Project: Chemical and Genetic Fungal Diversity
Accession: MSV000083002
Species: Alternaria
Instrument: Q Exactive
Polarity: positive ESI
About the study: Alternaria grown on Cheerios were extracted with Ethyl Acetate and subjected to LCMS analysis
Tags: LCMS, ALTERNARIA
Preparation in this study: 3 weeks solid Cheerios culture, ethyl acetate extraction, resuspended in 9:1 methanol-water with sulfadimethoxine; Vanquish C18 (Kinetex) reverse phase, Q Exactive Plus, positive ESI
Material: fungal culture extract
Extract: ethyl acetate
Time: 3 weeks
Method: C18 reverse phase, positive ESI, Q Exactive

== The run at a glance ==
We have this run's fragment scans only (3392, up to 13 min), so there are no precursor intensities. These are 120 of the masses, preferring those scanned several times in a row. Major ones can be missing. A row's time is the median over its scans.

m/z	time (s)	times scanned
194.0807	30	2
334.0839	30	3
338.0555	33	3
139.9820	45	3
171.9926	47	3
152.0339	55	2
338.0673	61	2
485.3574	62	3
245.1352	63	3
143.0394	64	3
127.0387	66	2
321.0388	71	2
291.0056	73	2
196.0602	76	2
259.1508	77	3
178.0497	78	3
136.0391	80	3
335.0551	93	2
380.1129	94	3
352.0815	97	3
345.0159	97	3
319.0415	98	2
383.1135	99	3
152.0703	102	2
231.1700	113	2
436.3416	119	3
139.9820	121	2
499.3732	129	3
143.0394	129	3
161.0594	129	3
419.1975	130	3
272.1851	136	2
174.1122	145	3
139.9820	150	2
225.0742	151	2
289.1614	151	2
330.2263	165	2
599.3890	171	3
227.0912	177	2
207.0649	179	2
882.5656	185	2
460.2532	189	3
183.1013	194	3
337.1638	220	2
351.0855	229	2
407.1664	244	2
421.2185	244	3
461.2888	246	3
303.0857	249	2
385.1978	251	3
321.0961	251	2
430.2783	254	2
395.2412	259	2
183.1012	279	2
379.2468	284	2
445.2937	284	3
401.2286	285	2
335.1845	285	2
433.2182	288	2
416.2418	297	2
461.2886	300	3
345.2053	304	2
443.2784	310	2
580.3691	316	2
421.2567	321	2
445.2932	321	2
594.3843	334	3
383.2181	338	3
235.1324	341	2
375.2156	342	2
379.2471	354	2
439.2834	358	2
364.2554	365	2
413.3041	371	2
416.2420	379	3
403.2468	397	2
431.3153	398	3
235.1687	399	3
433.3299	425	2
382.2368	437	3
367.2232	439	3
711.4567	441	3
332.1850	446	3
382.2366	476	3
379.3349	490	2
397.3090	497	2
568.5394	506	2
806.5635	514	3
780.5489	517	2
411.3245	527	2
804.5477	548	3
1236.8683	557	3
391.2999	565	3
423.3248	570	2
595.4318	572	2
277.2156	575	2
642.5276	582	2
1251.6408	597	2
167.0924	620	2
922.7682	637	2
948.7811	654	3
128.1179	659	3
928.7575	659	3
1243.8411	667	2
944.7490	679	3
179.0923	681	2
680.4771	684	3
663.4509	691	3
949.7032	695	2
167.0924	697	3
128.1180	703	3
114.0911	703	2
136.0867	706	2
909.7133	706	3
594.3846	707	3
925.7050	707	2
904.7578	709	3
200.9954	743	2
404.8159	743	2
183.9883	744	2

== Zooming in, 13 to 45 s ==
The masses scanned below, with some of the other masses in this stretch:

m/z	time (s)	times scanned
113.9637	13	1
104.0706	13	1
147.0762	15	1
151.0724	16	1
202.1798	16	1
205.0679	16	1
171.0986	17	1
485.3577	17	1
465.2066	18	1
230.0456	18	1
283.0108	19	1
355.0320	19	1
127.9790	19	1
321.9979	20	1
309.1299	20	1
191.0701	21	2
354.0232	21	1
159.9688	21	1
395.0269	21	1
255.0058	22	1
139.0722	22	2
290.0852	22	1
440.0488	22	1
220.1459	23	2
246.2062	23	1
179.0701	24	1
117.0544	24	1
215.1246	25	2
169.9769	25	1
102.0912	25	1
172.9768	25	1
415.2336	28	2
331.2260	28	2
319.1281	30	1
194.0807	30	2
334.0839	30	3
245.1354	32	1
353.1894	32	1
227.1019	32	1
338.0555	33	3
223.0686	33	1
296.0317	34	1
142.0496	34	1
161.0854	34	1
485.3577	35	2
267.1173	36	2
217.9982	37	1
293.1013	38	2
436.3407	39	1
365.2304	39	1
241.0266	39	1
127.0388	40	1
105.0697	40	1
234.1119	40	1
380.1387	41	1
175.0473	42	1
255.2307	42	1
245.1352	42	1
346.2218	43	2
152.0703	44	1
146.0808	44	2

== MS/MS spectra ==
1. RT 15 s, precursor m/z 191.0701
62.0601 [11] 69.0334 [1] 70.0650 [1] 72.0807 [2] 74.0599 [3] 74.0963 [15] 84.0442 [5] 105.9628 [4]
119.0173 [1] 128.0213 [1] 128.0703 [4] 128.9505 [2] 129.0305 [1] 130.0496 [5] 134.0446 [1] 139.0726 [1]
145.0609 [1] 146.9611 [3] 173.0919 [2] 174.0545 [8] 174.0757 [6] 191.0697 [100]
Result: Tentative composition C11H11O3+. This scan alone may not settle the call.

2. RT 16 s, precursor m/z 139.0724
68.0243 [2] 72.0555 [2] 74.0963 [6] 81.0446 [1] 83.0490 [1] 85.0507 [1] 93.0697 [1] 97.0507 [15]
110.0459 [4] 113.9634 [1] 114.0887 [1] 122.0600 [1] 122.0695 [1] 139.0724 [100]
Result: Composition C4H7N6+; not identified further. Possibly formed in the source.

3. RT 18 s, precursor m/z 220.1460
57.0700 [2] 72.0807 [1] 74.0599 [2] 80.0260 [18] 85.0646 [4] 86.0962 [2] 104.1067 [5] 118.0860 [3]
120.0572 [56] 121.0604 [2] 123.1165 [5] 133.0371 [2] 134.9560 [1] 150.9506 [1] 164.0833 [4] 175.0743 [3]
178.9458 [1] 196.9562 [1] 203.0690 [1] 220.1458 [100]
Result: Likely formula C11H22ClNO ([M+H]+, ion C11H23ClNO+).
Ranked candidates for C11H22ClNO [M+H]+: CC1(C)CC(O)CC(C)(C)N1CCCl (in silico), p=0.16 | other, p=0.84
Peak assignments: m/z 80.0260 C2H7ClN+ | m/z 85.0646 C5H9O+ | m/z 104.1067 C5H14NO+ | m/z 120.0572 C5H11ClN+ | m/z 123.1165 C9H15+ | m/z 164.0833 C7H15ClNO+ (C4H8 lost) | m/z 220.1458 C11H23ClNO+ precursor

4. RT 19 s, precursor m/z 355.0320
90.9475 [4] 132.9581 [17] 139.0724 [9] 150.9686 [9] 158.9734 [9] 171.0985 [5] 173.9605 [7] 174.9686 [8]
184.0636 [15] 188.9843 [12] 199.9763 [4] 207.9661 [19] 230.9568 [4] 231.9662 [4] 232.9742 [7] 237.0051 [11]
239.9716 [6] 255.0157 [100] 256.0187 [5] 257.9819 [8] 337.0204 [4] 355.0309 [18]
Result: Likely inorganic or metal-containing ion.

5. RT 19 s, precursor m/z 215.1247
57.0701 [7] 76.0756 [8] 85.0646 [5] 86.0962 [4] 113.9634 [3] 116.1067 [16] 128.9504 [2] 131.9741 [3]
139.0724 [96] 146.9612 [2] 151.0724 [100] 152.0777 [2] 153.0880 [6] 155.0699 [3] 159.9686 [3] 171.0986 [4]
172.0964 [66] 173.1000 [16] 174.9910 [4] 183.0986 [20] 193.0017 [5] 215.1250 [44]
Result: [M+H]+ of C7H14N6O2; best candidate, uncertain: 2-N,4-N-bis(methoxymethyl)-1,3,5-triazine-2,4,6-triamine, COCNc1nc(N)nc(NCOC)n1. Class: Triazines.
Ranked candidates for C7H14N6O2 [M+H]+: 2-N,4-N-bis(methoxymethyl)-1,3,5-triazine-2,4,6-triamine, COCNc1nc(N)nc(NCOC)n1, p=0.66 | 2-N,2-N-bis(methoxymethyl)-1,3,5-triazine-2,4,6-triamine, COCN(COC)c1nc(N)nc(N)n1, p=0.10 | other, p=0.24
Peak assignments: m/z 76.0756 C3H10NO+ | m/z 183.0986 C6H11N6O+ (CH4O lost) | m/z 215.1250 C7H15N6O2+ precursor

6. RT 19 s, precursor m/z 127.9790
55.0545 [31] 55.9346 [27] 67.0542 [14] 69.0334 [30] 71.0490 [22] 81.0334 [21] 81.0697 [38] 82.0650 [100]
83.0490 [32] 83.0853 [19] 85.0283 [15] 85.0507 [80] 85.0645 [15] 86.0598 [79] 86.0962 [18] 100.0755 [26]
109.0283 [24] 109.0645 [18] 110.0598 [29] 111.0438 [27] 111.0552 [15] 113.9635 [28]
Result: No confident formula. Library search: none.

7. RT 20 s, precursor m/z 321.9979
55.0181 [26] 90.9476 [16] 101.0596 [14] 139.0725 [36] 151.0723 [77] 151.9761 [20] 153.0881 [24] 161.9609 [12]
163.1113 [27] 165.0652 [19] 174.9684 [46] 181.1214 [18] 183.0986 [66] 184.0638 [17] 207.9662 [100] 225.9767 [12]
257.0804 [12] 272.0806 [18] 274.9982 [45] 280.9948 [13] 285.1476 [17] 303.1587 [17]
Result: Low-mass fragments fit 101.0596 C5H9O2+, 55.0181 C3H3O+. No confident formula. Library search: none.

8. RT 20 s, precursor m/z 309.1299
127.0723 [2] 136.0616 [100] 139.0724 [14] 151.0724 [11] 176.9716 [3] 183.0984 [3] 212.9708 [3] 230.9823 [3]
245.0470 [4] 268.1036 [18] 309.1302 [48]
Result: Tentatively NECA, CCNC(=O)C1OC(n2cnc3c(N)ncnc32)C(O)C1O or a related isomer (C12H16N6O4, [M+H]+).
Ranked candidates for C12H16N6O4 [M+H]+: NECA, CCNC(=O)C1OC(n2cnc3c(N)ncnc32)C(O)C1O, p=0.35 | other, p=0.65
Peak assignments: m/z 136.0616 C5H6N5+ | m/z 268.1036 C10H14N5O4+ (C2H3N lost) | m/z 309.1302 C12H17N6O4+ precursor

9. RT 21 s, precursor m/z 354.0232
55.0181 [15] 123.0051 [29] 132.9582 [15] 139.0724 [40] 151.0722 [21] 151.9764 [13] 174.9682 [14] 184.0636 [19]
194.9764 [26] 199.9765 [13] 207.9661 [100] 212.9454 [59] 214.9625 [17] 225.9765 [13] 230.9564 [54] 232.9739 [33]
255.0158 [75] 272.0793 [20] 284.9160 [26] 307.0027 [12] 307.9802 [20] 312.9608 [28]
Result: Likely inorganic or metal-containing ion.

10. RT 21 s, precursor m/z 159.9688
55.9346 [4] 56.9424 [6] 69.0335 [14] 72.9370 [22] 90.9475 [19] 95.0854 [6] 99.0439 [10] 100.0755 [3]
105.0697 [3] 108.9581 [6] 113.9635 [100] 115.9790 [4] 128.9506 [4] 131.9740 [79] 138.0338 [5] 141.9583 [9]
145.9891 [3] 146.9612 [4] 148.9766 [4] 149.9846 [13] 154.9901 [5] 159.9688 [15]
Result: Reads as iron adduct ion (FeC3H6NO3+).

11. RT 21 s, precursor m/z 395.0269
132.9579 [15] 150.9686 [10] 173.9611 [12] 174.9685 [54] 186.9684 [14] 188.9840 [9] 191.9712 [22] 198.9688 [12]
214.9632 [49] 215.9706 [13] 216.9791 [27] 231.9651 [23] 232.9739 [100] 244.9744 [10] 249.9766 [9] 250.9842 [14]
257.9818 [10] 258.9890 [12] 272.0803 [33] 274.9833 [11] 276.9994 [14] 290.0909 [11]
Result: Mass differences fit C6H10O5 to 232.9739, C6H12O6 to 214.9632. No confident formula. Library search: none.

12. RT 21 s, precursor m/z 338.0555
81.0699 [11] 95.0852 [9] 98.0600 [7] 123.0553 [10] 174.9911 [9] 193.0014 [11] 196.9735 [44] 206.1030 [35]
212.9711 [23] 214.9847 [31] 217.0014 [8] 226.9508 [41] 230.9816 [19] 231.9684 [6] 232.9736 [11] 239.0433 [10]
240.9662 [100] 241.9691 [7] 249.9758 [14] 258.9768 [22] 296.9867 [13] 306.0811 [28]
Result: Likely inorganic or metal-containing ion. This scan alone may not settle the call.

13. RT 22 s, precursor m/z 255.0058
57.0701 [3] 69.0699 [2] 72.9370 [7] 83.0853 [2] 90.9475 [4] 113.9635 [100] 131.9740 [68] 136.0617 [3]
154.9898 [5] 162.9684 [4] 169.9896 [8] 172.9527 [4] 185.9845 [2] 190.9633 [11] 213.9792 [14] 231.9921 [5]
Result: Reads as iron adduct ion (FeC8H11N2O4+).

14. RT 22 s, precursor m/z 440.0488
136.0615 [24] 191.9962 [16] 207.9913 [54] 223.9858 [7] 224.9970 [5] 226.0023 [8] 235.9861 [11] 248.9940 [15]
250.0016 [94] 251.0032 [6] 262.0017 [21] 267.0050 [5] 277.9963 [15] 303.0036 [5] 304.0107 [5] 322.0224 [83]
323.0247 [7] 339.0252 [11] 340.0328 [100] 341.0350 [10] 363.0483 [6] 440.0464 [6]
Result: Mass differences fit C6H10O5 to 277.9963. Low-mass fragments fit 136.0615 C5H6N5+. Commonly read as 136.0615 (protonated adenine), though other structures fit. No confident formula. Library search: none.

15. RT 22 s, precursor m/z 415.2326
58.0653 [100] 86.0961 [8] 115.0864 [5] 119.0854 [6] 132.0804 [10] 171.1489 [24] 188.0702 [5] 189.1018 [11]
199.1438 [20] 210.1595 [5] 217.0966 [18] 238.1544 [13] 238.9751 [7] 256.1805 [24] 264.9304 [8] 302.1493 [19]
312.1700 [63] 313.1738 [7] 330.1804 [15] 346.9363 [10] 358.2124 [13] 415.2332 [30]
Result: Tentative: Tentoxin (C22H30N4O4, [M+H]+), CC(C)CC1NC(=O)C(C)N(C)C(=O)CNC(=O)C(=Cc2ccccc2)N(C)C1=O, or a close isomer. Belongs to Organic acids and derivatives / Carboxylic acids and derivatives.
Peak assignments: m/z 58.0653 C3H8N+ | m/z 86.0961 C5H12N+ | m/z 115.0864 C5H11N2O+ | m/z 132.0804 C9H10N+ | m/z 171.1489 C9H19N2O+ | m/z 188.0702 C11H10NO2+ | m/z 189.1018 C11H13N2O+ | m/z 199.1438 C10H19N2O2+ | m/z 210.1595 C11H20N3O+ | m/z 217.0966 C12H13N2O2+ | m/z 238.1544 C12H20N3O2+ | m/z 256.1805 C16H22N3+ | m/z 302.1493 C16H20N3O3+ | m/z 312.1700 C18H22N3O2+ | m/z 330.1804 C18H24N3O3+ (C4H7NO lost) | m/z 358.2124 C20H28N3O3+ (C2H3NO lost) | m/z 415.2332 C22H31N4O4+ precursor

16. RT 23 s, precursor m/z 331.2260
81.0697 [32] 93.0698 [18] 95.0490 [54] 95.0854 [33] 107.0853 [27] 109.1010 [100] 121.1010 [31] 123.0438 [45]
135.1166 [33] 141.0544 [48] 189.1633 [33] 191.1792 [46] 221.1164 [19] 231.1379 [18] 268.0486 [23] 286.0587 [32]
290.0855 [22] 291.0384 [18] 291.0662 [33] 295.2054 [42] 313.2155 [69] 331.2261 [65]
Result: Composition C21H31O3+; not identified further. Class: Prenol lipids.
Peak assignments: m/z 81.0697 C6H9+ | m/z 93.0698 C7H9+ | m/z 95.0490 C6H7O+ | m/z 95.0854 C7H11+ | m/z 107.0853 C8H11+ | m/z 109.1010 C8H13+ | m/z 123.0438 C7H7O2+ | m/z 135.1166 C10H15+ | m/z 141.0544 C7H9O3+ | m/z 189.1633 C14H21+ | m/z 191.1792 C14H23+ | m/z 221.1164 C13H17O3+ | m/z 231.1379 C15H19O2+ | m/z 295.2054 C21H27O+ (2 H2O lost) | m/z 313.2155 C21H29O2+ (H2O lost) | m/z 331.2261 C21H31O3+ precursor

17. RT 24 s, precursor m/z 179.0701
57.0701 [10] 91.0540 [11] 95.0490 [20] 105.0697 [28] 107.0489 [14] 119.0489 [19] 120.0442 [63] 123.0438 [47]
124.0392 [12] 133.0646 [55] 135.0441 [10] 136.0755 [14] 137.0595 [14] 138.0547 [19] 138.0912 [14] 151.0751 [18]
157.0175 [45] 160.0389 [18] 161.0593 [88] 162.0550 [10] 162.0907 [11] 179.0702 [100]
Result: Likely formula C10H10O3 ([M+H]+, ion C10H11O3+).
Peak assignments: m/z 91.0540 C7H7+ (C3H4O3 lost) | m/z 95.0490 C6H7O+ (C4H4O2 lost) | m/z 105.0697 C8H9+ (C2H2O3 lost) | m/z 107.0489 C7H7O+ (C3H4O2 lost) | m/z 119.0489 C8H7O+ (C2H4O2 lost) | m/z 123.0438 C7H7O2+ (C3H4O lost) | m/z 133.0646 C9H9O+ (CH2O2 lost) | m/z 135.0441 C8H7O2+ (C2H4O lost) | m/z 137.0595 C8H9O2+ (C2H2O lost) | m/z 151.0751 C9H11O2+ (CO lost) | m/z 161.0593 C10H9O2+ (H2O lost) | m/z 179.0702 C10H11O3+ precursor

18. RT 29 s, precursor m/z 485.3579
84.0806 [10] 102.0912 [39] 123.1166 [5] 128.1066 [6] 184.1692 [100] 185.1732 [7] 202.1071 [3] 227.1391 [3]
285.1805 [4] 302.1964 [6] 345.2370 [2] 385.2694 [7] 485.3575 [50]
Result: Likely formula C26H48N2O6 ([M+H]+, ion C26H49N2O6+). Class: Piperidines.
Ranked candidates for C26H48N2O6 [M+H]+: CC1(C)CC(OC(=O)CCC(=O)OC2CC(C)(C)N(CCO)C(C)(C)C2)CC(C)(C)N1CCO, p=0.49 | CCON1C(C)(C)CC(OC(=O)CCC(=O)OC2CC(C)(C)N(OCC)C(C)(C)C2)CC1(C)C, p=0.05 | other, p=0.46
Peak assignments: m/z 84.0806 C5H10N+ | m/z 102.0912 C5H12NO+ | m/z 123.1166 C9H15+ | m/z 128.1066 C7H14NO+ | m/z 184.1692 C11H22NO+ | m/z 302.1964 C15H28NO5+ | m/z 385.2694 C20H37N2O5+ | m/z 485.3575 C26H49N2O6+ precursor

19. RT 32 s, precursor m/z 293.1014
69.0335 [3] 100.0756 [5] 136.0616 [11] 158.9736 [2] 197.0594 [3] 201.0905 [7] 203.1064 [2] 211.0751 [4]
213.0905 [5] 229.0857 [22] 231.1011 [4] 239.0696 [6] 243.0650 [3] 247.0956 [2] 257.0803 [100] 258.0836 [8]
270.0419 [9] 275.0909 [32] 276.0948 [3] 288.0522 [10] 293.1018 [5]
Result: [M+H]+ of C15H16O6. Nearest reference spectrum Altenuene, COc1cc(O)c2c(c1)C1=CC(O)C(O)CC1(C)OC2=O; the fit is partial, so an isomer is as likely. (Organoheterocyclic compounds > Benzopyrans).
Peak assignments: m/z 69.0335 C4H5O+ | m/z 197.0594 C13H9O2+ | m/z 201.0905 C13H13O2+ (C2H4O4 lost) | m/z 203.1064 C13H15O2+ (C2H2O4 lost) | m/z 211.0751 C14H11O2+ | m/z 213.0905 C14H13O2+ (CH4O4 lost) | m/z 229.0857 C14H13O3+ (CH2O2 + H2O lost) | m/z 231.1011 C14H15O3+ (CH2O3 lost) | m/z 239.0696 C15H11O3+ (3 H2O lost) | m/z 257.0803 C15H13O4+ (2 H2O lost) | m/z 275.0909 C15H15O5+ (H2O lost) | m/z 293.1018 C15H17O6+ precursor

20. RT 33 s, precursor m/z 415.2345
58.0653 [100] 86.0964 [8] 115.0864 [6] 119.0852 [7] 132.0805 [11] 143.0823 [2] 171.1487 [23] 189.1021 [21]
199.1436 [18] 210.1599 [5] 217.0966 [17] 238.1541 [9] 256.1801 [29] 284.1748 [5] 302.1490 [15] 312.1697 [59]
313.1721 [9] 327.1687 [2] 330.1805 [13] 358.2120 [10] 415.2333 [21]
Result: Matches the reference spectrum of Tentoxin. Formula C22H30N4O4, ion [M+H]+, structure CC(C)CC1NC(=O)C(C)N(C)C(=O)CNC(=O)C(=Cc2ccccc2)N(C)C1=O. Regioisomers cannot be ruled out by MS2. Belongs to Organic acids and derivatives / Carboxylic acids and derivatives.
Peak assignments: m/z 58.0653 C3H8N+ | m/z 86.0964 C5H12N+ | m/z 115.0864 C5H11N2O+ | m/z 132.0805 C9H10N+ | m/z 171.1487 C9H19N2O+ | m/z 189.1021 C11H13N2O+ | m/z 199.1436 C10H19N2O2+ | m/z 210.1599 C11H20N3O+ | m/z 217.0966 C12H13N2O2+ | m/z 238.1541 C12H20N3O2+ | m/z 256.1801 C16H22N3+ | m/z 284.1748 C17H22N3O+ | m/z 302.1490 C16H20N3O3+ | m/z 312.1697 C18H22N3O2+ | m/z 327.1687 C19H23N2O3+ (C3H8N2O lost) | m/z 330.1805 C18H24N3O3+ (C4H7NO lost) | m/z 358.2120 C20H28N3O3+ (C2H3NO lost) | m/z 415.2333 C22H31N4O4+ precursor

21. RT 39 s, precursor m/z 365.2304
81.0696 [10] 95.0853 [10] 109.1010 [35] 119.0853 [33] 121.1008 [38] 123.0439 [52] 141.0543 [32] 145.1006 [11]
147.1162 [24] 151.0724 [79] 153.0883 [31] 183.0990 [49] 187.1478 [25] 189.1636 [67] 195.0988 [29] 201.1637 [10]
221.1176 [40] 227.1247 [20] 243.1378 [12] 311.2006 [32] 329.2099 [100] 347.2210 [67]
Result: Likely formula C21H32O5 ([M+H]+, ion C21H33O5+).
Peak assignments: m/z 81.0696 C6H9+ | m/z 95.0853 C7H11+ | m/z 109.1010 C8H13+ | m/z 119.0853 C9H11+ | m/z 123.0439 C7H7O2+ | m/z 141.0543 C7H9O3+ | m/z 145.1006 C11H13+ | m/z 147.1162 C11H15+ | m/z 187.1478 C14H19+ | m/z 189.1636 C14H21+ | m/z 201.1637 C15H21+ | m/z 221.1176 C13H17O3+ | m/z 311.2006 C21H27O2+ (3 H2O lost) | m/z 329.2099 C21H29O3+ (2 H2O lost) | m/z 347.2210 C21H31O4+ (H2O lost)

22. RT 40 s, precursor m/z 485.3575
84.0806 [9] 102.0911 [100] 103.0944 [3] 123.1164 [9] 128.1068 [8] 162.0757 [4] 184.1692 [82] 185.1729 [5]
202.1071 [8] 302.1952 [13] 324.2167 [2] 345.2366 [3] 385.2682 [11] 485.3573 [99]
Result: Likely formula C26H48N2O6 ([M+H]+, ion C26H49N2O6+). Class: Piperidines.
Ranked candidates for C26H48N2O6 [M+H]+: CC1(C)CC(OC(=O)CCC(=O)OC2CC(C)(C)N(CCO)C(C)(C)C2)CC(C)(C)N1CCO, p=0.49 | CCON1C(C)(C)CC(OC(=O)CCC(=O)OC2CC(C)(C)N(OCC)C(C)(C)C2)CC1(C)C, p=0.05 | other, p=0.46
Peak assignments: m/z 84.0806 C5H10N+ | m/z 102.0911 C5H12NO+ | m/z 123.1164 C9H15+ | m/z 128.1068 C7H14NO+ | m/z 184.1692 C11H22NO+ | m/z 202.1071 C9H16NO4+ | m/z 302.1952 C15H28NO5+ | m/z 385.2682 C20H37N2O5+ | m/z 485.3573 C26H49N2O6+ precursor

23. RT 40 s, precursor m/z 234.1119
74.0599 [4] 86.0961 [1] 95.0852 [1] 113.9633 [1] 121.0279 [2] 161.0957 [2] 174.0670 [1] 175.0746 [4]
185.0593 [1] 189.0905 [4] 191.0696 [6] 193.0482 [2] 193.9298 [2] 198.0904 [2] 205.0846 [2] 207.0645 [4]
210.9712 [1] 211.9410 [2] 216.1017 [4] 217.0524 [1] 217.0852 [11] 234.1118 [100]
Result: Composition C13H16NO3+; not identified further.
Peak assignments: m/z 74.0599 C3H8NO+ | m/z 86.0961 C5H12N+ | m/z 95.0852 C7H11+ | m/z 121.0279 C7H5O2+ | m/z 161.0957 C11H13O+ (C2H3NO2 lost) | m/z 175.0746 C11H11O2+ (C2H5NO lost) | m/z 185.0593 C12H9O2+ | m/z 189.0905 C12H13O2+ (CH3NO lost) | m/z 191.0696 C11H11O3+ (C2H5N lost) | m/z 198.0904 C13H12NO+ (2 H2O lost) | m/z 205.0846 C12H13O3+ (CH3N lost) | m/z 216.1017 C13H14NO2+ (H2O lost) | m/z 217.0852 C13H13O3+ (NH3 lost) | m/z 234.1118 C13H16NO3+ precursor

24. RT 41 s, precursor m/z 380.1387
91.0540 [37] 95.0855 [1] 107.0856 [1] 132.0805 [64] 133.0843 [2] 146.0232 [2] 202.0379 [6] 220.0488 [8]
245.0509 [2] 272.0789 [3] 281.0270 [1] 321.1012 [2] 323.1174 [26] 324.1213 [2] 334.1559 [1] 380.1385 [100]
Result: [M+H]+ of C24H17N3O2. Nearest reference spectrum Benzomalvin B, CN1C(=O)c2ccccc2-n2c(nc3ccccc3c2=O)C1=Cc1ccccc1; the fit is partial, so an isomer is as likely. Belongs to Organoheterocyclic compounds > Pyrimidodiazepines.
Peak assignments: m/z 91.0540 C7H7+ | m/z 132.0805 C9H10N+ | m/z 321.1012 C22H13N2O+ (C2H5NO lost) | m/z 323.1174 C22H15N2O+ (C2H3NO lost) | m/z 380.1385 C24H18N3O2+ precursor

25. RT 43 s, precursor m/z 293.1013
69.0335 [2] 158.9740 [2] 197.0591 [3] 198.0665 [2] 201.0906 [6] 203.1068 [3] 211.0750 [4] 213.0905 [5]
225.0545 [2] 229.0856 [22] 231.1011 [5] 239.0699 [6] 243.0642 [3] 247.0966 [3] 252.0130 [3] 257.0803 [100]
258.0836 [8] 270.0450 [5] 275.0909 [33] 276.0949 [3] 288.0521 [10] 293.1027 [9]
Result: Level 3: C15H16O6 | [M+H]+ | Altenuene or isomer | COc1cc(O)c2c(c1)C1=CC(O)C(O)CC1(C)OC2=O. (Organoheterocyclic compounds / Benzopyrans).
Peak assignments: m/z 197.0591 C13H9O2+ | m/z 201.0906 C13H13O2+ (C2H4O4 lost) | m/z 203.1068 C13H15O2+ (C2H2O4 lost) | m/z 211.0750 C14H11O2+ | m/z 213.0905 C14H13O2+ (CH4O4 lost) | m/z 225.0545 C14H9O3+ | m/z 229.0856 C14H13O3+ (CH2O2 + H2O lost) | m/z 231.1011 C14H15O3+ (CH2O3 lost) | m/z 239.0699 C15H11O3+ (3 H2O lost) | m/z 247.0966 C14H15O4+ (CH2O2 lost) | m/z 257.0803 C15H13O4+ (2 H2O lost) | m/z 275.0909 C15H15O5+ (H2O lost) | m/z 293.1027 C15H17O6+ precursor

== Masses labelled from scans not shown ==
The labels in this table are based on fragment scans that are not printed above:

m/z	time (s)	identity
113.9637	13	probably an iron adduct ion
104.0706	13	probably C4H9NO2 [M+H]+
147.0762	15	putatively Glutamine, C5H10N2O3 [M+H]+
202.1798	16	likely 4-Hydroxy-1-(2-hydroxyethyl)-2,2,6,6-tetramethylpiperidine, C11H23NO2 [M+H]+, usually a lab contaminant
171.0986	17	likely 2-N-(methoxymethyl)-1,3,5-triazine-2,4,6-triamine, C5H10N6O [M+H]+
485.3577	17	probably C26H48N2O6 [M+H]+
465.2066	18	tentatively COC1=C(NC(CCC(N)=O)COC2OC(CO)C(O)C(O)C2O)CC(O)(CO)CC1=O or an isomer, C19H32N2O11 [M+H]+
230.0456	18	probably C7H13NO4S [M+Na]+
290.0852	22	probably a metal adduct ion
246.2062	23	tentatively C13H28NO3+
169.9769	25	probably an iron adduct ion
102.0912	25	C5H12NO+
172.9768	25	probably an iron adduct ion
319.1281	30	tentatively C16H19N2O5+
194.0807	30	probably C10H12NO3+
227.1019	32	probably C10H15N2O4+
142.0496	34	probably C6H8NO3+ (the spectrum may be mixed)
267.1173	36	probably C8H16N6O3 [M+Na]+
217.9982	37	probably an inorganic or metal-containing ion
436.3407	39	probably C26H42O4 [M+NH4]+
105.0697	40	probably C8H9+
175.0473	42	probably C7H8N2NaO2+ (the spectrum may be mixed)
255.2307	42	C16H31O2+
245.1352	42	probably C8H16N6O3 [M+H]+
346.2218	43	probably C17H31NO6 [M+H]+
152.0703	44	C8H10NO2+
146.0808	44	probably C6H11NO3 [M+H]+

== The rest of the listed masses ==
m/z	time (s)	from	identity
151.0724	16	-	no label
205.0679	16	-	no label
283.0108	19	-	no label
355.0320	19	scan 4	probably an inorganic or metal-containing ion
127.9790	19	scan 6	no label
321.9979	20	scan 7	no label
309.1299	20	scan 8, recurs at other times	tentatively NECA or an isomer, C12H16N6O4 [M+H]+ (perhaps background, or a peak's tail)
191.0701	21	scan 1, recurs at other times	tentatively C11H11O3+ (perhaps background, or a peak's tail)
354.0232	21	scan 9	probably an inorganic or metal-containing ion
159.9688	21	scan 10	probably an iron adduct ion
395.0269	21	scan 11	no label
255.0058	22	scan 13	probably an iron adduct ion
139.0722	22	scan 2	C4H7N6+
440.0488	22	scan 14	no label
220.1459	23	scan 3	probably C11H22ClNO [M+H]+
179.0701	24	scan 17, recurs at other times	probably C10H10O3 [M+H]+ (perhaps background, or a peak's tail)
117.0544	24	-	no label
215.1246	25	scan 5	tentatively 2-N,4-N-bis(methoxymethyl)-1,3,5-triazine-2,4,6-triamine, C7H14N6O2 [M+H]+, usually a lab contaminant
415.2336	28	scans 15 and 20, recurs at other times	putatively Tentoxin or an isomer, C22H30N4O4 [M+H]+ (perhaps background, or a peak's tail)
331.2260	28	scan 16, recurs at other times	C21H31O3+ (perhaps background, or a peak's tail)
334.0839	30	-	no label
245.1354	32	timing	probably [M+H]+ of the molecule that gives 267.1173 (C8H16N6O3)
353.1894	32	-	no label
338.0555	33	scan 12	probably an inorganic or metal-containing ion
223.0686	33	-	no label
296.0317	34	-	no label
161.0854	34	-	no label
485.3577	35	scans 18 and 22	probably C26H48N2O6 [M+H]+
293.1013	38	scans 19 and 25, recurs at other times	tentatively Altenuene or an isomer, C15H16O6 [M+H]+ (perhaps background, or a peak's tail)
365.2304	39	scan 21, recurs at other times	probably C21H32O5 [M+H]+ (perhaps background, or a peak's tail)
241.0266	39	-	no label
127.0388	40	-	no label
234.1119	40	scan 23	C13H16NO3+
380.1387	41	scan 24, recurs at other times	tentatively Benzomalvin B or an isomer, C24H17N3O2 [M+H]+ (perhaps background, or a peak's tail)

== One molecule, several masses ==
- At 36 s, 2 masses probably come from one molecule, C8H16N6O3: 267.1173 [M+Na]+ and 245.1354 [M+H]+.